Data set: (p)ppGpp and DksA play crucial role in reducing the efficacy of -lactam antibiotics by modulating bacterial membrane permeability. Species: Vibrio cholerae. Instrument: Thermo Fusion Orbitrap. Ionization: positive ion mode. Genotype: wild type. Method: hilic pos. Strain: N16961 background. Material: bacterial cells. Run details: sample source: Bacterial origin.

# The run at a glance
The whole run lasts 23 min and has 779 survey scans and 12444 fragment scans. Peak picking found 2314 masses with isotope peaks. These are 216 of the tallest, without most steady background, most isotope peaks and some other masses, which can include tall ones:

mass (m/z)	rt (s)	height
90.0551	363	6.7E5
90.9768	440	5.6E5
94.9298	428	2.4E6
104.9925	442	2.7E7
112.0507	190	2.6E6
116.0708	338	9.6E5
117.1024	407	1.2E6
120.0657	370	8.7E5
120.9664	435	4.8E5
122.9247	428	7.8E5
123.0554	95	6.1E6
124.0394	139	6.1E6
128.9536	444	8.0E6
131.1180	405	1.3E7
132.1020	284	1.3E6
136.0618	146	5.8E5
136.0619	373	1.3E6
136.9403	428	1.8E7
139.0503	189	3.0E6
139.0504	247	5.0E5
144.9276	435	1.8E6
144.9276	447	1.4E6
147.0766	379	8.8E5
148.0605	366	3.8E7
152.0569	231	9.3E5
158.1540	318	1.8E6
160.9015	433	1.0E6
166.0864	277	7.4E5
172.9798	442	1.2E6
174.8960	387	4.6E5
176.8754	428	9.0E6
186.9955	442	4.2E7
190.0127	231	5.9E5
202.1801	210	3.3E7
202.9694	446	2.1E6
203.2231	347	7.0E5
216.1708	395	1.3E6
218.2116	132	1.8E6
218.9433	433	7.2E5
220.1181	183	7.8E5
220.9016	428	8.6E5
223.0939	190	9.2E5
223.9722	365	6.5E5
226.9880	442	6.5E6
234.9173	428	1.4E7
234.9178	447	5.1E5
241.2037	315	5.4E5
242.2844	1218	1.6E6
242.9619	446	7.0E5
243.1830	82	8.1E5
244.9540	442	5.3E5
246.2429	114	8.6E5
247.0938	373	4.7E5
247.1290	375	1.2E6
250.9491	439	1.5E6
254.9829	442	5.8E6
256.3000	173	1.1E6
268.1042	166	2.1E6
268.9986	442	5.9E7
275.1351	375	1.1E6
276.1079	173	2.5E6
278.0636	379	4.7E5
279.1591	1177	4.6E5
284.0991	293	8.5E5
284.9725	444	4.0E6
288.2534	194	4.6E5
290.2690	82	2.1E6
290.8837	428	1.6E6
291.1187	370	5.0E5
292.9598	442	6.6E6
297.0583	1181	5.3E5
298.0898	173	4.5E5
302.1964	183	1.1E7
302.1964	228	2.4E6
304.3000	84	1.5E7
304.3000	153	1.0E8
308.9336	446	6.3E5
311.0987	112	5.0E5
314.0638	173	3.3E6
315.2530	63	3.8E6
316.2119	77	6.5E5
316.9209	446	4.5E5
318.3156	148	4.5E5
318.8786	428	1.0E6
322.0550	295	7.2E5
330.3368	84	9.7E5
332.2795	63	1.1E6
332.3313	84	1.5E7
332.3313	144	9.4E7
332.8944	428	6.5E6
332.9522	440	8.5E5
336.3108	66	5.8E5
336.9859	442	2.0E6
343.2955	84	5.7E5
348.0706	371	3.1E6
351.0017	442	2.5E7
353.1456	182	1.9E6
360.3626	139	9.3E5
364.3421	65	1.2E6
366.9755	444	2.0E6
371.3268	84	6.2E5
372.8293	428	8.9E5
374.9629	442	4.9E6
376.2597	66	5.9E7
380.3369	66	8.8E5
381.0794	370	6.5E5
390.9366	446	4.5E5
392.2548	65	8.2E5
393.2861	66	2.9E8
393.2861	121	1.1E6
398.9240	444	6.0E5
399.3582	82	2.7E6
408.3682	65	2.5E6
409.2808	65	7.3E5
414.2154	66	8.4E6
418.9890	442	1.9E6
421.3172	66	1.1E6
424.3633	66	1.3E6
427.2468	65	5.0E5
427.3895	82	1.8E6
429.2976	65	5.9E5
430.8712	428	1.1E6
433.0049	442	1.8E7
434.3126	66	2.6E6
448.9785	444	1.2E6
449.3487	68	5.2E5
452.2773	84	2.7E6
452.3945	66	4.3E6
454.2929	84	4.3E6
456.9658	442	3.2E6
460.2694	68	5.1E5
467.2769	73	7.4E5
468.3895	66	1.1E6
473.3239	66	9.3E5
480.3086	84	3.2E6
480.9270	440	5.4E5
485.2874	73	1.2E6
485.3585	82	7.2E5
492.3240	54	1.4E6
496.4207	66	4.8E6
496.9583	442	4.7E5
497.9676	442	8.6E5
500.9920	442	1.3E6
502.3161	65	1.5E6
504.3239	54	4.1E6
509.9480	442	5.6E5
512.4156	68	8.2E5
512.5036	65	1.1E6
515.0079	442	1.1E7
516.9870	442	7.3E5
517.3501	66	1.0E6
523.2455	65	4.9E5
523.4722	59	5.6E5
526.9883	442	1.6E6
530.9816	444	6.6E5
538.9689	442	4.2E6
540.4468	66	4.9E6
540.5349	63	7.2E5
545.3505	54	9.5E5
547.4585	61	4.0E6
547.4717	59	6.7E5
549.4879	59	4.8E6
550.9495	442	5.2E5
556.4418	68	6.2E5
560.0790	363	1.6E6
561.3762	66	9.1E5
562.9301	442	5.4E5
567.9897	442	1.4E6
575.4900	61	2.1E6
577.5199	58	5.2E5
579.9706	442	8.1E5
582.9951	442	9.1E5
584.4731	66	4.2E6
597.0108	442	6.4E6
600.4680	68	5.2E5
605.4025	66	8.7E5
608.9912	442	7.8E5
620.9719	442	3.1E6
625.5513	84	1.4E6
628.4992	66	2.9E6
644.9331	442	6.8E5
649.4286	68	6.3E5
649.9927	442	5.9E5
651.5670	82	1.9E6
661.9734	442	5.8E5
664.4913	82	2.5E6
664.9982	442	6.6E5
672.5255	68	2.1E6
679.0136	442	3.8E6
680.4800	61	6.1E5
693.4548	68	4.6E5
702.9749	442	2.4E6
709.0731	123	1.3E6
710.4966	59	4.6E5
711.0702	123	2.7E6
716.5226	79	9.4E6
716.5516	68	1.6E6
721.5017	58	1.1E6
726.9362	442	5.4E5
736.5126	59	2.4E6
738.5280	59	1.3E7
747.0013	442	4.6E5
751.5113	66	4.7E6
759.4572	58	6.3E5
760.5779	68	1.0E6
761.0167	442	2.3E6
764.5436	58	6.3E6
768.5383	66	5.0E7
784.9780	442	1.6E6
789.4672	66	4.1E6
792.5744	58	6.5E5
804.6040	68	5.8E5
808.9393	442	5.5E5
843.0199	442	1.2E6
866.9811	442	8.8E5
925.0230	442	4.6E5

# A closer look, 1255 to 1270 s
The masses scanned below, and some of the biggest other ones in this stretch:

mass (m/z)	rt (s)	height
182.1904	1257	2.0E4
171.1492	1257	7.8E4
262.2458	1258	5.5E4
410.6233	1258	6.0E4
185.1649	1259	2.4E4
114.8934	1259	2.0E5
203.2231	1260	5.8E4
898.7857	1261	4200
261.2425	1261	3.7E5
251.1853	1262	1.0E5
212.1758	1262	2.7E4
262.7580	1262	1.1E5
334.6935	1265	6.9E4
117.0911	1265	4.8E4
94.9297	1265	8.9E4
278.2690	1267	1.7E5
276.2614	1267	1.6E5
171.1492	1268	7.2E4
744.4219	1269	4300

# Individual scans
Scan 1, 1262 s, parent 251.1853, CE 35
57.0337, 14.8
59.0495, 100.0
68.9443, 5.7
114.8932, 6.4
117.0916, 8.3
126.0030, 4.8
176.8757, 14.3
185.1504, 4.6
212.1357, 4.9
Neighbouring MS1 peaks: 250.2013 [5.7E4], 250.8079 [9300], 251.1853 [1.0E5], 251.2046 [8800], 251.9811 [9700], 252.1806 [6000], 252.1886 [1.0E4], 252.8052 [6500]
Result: [M+H]+ of C12H26O5; best candidate, uncertain: Tetrapropylene glycol, CC(O)COC(C)COC(C)COC(C)CO.
Structure candidates for C12H26O5 [M+H]+, most likely first: Tetrapropylene glycol, CC(O)COC(C)COC(C)COC(C)CO 0.53 | CC(O)COC(C)COCC(C)OCC(C)O 0.06 | 1-[2-[2-(2-hydroxypropoxy)propoxy]propoxy]propan-2-ol, CC(O)COCC(C)OCC(C)OCC(C)O 0.05 | CC(O)COCC(C)OC(C)COCC(C)O 0.05 | 3-[3-[3-(3-hydroxypropoxy)propoxy]propoxy]propan-1-ol, OCCCOCCCOCCCOCCCO 0.05 | none of these 0.26
Peaks: 117.0916: C6H13O2+ | 59.0495: C3H7O+ | 57.0337: C3H5O+

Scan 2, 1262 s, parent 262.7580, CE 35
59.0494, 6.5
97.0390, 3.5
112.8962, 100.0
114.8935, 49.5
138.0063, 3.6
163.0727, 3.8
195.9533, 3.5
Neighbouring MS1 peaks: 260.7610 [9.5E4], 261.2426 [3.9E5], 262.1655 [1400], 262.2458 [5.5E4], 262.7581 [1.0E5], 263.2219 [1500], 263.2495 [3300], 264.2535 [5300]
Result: Reads as inorganic or metal-containing ion. A better scan would help confirm this.

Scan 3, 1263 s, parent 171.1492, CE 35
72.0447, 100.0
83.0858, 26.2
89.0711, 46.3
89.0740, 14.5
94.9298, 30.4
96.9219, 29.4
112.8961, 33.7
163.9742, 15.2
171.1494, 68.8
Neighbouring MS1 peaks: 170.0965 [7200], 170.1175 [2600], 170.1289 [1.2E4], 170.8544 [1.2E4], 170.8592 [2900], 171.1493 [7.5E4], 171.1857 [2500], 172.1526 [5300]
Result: Ion C9H19N2O+, likely [M+H]+ of C9H18N2O; structure open.
Structure candidates for C9H18N2O [M+H]+, most likely first: 3-Cyclohexyl-1,1-dimethylurea, CN(C)C(=O)NC1CCCCC1 0.49 | none of these 0.51
Peaks: 171.1494: C9H19N2O+ (precursor) | 89.0711: C3H9N2O+ (C6H10 lost) | 83.0858: C6H11+ (C3H8N2O lost) | 72.0447: C3H6NO+ (C6H13N lost)

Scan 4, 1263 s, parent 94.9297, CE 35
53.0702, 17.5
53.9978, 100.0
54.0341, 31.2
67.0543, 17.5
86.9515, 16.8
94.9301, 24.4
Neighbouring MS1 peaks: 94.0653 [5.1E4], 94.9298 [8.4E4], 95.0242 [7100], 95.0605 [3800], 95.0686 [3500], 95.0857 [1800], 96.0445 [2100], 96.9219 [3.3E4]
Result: No formula scored well. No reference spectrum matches.

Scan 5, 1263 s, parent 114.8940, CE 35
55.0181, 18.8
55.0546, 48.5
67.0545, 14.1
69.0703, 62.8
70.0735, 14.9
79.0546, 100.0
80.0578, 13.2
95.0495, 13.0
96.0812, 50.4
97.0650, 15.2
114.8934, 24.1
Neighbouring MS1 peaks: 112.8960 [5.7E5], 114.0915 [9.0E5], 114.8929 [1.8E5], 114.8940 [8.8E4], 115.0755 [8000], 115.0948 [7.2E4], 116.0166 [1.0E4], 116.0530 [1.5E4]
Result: No formula scored well. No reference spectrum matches. The spectrum may be mixed.

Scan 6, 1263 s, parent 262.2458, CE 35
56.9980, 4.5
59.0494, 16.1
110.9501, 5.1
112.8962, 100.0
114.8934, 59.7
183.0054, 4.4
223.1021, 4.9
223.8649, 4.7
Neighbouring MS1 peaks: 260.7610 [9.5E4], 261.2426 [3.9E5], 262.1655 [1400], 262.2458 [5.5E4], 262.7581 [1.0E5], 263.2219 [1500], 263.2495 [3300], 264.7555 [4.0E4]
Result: The ion is C15H33O3+. The selected precursor is its M+1 isotope peak. The spectrum may be mixed.

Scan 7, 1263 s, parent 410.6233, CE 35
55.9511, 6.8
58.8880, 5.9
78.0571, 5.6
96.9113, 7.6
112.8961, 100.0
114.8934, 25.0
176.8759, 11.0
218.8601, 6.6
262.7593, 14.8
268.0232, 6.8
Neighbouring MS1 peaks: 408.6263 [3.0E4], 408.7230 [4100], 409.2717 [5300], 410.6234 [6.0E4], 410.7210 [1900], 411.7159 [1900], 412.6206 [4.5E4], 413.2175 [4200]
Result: Reads as inorganic or metal-containing ion. A better scan would help confirm this.

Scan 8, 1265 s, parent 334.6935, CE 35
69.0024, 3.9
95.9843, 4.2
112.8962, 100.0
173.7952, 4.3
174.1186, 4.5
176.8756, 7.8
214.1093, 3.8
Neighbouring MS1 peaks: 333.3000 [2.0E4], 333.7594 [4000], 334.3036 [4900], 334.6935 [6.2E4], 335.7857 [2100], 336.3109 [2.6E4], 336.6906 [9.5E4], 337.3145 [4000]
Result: Reads as inorganic or metal-containing ion.

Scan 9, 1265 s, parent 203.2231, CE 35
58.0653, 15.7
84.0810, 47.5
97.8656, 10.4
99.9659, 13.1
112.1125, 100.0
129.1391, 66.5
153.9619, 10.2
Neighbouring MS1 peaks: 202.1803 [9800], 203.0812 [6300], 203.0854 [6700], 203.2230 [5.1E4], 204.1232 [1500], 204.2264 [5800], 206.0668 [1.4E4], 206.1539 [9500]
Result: Best structure, with high confidence: Spermine, NCCCNCCCCNCCCN (C10H26N4, [M+H]+).

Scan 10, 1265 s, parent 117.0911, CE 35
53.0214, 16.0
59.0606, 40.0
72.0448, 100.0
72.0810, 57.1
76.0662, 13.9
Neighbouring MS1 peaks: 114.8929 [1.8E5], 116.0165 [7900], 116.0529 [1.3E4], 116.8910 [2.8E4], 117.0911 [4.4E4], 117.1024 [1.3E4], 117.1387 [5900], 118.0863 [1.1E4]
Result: The ion is C6H13O2+. Much of the strong signal is not assigned to this ion. The spectrum may be mixed.

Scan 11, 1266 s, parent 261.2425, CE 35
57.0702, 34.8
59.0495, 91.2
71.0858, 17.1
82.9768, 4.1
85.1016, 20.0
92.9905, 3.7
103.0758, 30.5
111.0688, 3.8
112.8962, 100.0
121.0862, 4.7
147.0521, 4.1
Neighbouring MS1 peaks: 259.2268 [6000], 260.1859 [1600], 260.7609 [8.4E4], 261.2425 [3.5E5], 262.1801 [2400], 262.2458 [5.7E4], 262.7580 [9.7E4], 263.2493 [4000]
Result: Ion C15H33O3+, likely [M+H]+ of C15H32O3; structure open.
Structure candidates for C15H32O3 [M+H]+, most likely first: 1-[2-(2-methoxyethoxy)ethoxy]decane, CCCCCCCCCCOCCOCCOC 0.45 | none of these 0.55
Peaks: 121.0862: C5H13O3+ | 103.0758: C5H11O2+ | 85.1016: C6H13+ | 71.0858: C5H11+ | 59.0495: C3H7O+ | 57.0702: C4H9+

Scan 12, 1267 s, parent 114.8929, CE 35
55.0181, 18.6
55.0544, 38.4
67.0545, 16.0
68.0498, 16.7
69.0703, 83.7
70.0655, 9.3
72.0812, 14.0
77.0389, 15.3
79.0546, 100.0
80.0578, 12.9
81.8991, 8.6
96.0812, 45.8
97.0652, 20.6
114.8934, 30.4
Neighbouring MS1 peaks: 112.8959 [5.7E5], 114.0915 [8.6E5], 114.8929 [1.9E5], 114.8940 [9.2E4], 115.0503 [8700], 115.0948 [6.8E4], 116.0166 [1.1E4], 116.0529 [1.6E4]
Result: No formula scored well. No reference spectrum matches. The spectrum may be mixed.

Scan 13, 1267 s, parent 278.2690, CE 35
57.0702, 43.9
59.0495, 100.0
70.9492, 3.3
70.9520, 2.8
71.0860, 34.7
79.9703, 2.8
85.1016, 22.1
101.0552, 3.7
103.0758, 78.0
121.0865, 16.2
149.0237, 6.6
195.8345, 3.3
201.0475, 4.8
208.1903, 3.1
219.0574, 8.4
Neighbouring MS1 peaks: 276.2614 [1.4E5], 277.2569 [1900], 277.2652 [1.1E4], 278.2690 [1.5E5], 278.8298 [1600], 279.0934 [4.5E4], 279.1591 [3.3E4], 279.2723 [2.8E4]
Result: [M+NH4]+ of C15H32O3; a weak lead is 1-[2-(2-methoxyethoxy)ethoxy]decane, CCCCCCCCCCOCCOCCOC or something close to it. Class: Organooxygen compounds.
Peaks: 121.0865: C5H13O3+ | 103.0758: C5H11O2+ | 85.1016: C6H13+ | 71.0860: C5H11+ | 59.0495: C3H7O+ | 57.0702: C4H9+

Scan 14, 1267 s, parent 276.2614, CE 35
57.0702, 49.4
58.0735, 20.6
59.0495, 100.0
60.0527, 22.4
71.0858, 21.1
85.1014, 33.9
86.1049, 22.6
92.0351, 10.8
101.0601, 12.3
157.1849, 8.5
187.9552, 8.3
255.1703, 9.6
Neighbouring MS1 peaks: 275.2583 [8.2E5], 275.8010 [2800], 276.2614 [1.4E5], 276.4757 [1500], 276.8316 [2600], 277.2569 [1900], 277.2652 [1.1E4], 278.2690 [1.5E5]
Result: Ion C16H35O3+, likely [M+H]+ of C16H34O3; structure open. The selected precursor is its M+1 isotope peak.

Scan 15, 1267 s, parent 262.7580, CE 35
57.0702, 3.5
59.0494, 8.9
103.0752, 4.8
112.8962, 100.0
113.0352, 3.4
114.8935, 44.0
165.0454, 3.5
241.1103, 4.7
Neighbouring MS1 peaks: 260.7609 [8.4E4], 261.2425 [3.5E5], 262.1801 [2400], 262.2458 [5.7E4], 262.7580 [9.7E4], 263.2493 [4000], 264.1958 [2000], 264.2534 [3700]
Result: Reads as inorganic or metal-containing ion. A better scan would help confirm this.

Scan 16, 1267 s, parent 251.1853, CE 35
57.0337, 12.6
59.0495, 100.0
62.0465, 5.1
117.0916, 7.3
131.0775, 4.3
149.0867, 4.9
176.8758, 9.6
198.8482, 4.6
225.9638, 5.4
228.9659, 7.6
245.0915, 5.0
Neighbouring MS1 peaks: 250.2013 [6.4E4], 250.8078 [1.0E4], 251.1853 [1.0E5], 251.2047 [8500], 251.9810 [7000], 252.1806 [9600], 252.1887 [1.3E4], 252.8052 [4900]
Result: [M+H]+ of C12H26O5; best candidate, uncertain: Tetrapropylene glycol, CC(O)COC(C)COC(C)COC(C)CO. A better scan would help confirm this.
Structure candidates for C12H26O5 [M+H]+, most likely first: Tetrapropylene glycol, CC(O)COC(C)COC(C)COC(C)CO 0.65 | CC(O)COC(C)COCC(C)OCC(C)O 0.05 | none of these 0.30
Peaks: 117.0916: C6H13O2+ | 59.0495: C3H7O+ | 57.0337: C3H5O+

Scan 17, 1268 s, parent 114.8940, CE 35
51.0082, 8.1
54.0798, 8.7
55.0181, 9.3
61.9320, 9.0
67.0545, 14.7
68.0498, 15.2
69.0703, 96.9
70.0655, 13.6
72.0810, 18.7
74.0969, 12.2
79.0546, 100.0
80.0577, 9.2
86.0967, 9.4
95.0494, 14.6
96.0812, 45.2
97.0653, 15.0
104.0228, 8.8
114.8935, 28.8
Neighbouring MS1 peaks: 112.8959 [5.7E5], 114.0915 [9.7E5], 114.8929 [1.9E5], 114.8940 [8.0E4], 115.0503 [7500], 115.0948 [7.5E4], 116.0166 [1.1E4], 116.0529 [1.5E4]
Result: No formula scored well. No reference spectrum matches.

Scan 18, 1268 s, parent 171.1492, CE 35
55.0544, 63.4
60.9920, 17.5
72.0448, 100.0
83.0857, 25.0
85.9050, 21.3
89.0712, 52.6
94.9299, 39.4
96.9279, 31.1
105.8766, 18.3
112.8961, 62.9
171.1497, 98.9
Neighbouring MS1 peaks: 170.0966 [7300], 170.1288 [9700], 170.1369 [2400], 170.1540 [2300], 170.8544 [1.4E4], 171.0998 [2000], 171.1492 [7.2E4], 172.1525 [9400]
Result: [M+H]+ of C9H18N2O; best candidate, uncertain: 3-Cyclohexyl-1,1-dimethylurea, CN(C)C(=O)NC1CCCCC1.
Structure candidates for C9H18N2O [M+H]+, most likely first: 3-Cyclohexyl-1,1-dimethylurea, CN(C)C(=O)NC1CCCCC1 0.59 | N,N,4,4,6-pentamethyl-5,6-dihydro-1,3-oxazin-2-amine, CC1CC(C)(C)N=C(N(C)C)O1 0.05 | none of these 0.36
Peaks: 171.1497: C9H19N2O+ (precursor) | 89.0712: C3H9N2O+ (C6H10 lost) | 83.0857: C6H11+ (C3H8N2O lost) | 72.0448: C3H6NO+ (C6H13N lost) | 55.0544: C4H7+

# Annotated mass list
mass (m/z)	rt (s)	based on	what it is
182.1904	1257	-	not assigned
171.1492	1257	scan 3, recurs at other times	probably C9H18N2O [M+H]+ (perhaps background, or a peak's tail)
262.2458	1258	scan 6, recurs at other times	perhaps an isotope peak of C15H33O3+ (perhaps background, or a peak's tail)
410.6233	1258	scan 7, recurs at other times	probably an inorganic or metal-containing ion (perhaps background, or a peak's tail)
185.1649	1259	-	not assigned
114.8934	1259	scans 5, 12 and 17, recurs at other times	not assigned (perhaps background, or a peak's tail)
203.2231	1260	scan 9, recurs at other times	likely Spermine, C10H26N4 [M+H]+ (perhaps background, or a peak's tail)
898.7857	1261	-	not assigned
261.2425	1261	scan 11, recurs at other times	probably C15H32O3 [M+H]+ (perhaps background, or a peak's tail)
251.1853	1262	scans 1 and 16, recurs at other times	tentatively Tetrapropylene glycol, C12H26O5 [M+H]+, usually a lab contaminant (perhaps background, or a peak's tail)
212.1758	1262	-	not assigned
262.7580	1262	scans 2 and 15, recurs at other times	probably an inorganic or metal-containing ion (perhaps background, or a peak's tail)
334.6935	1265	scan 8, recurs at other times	probably an inorganic or metal-containing ion (perhaps background, or a peak's tail)
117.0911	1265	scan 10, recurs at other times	probably C6H13O2+ (the spectrum may be mixed) (perhaps background, or a peak's tail)
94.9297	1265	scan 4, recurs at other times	not assigned (perhaps background, or a peak's tail)
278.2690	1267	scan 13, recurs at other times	tentatively 1-[2-(2-methoxyethoxy)ethoxy]decane or an isomer, C15H32O3 [M+NH4]+, usually a lab contaminant (perhaps background, or a peak's tail)
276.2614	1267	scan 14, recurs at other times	perhaps an isotope peak of C16H35O3+ (perhaps background, or a peak's tail)
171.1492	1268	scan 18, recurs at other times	tentatively 3-Cyclohexyl-1,1-dimethylurea, C9H18N2O [M+H]+ (perhaps background, or a peak's tail)
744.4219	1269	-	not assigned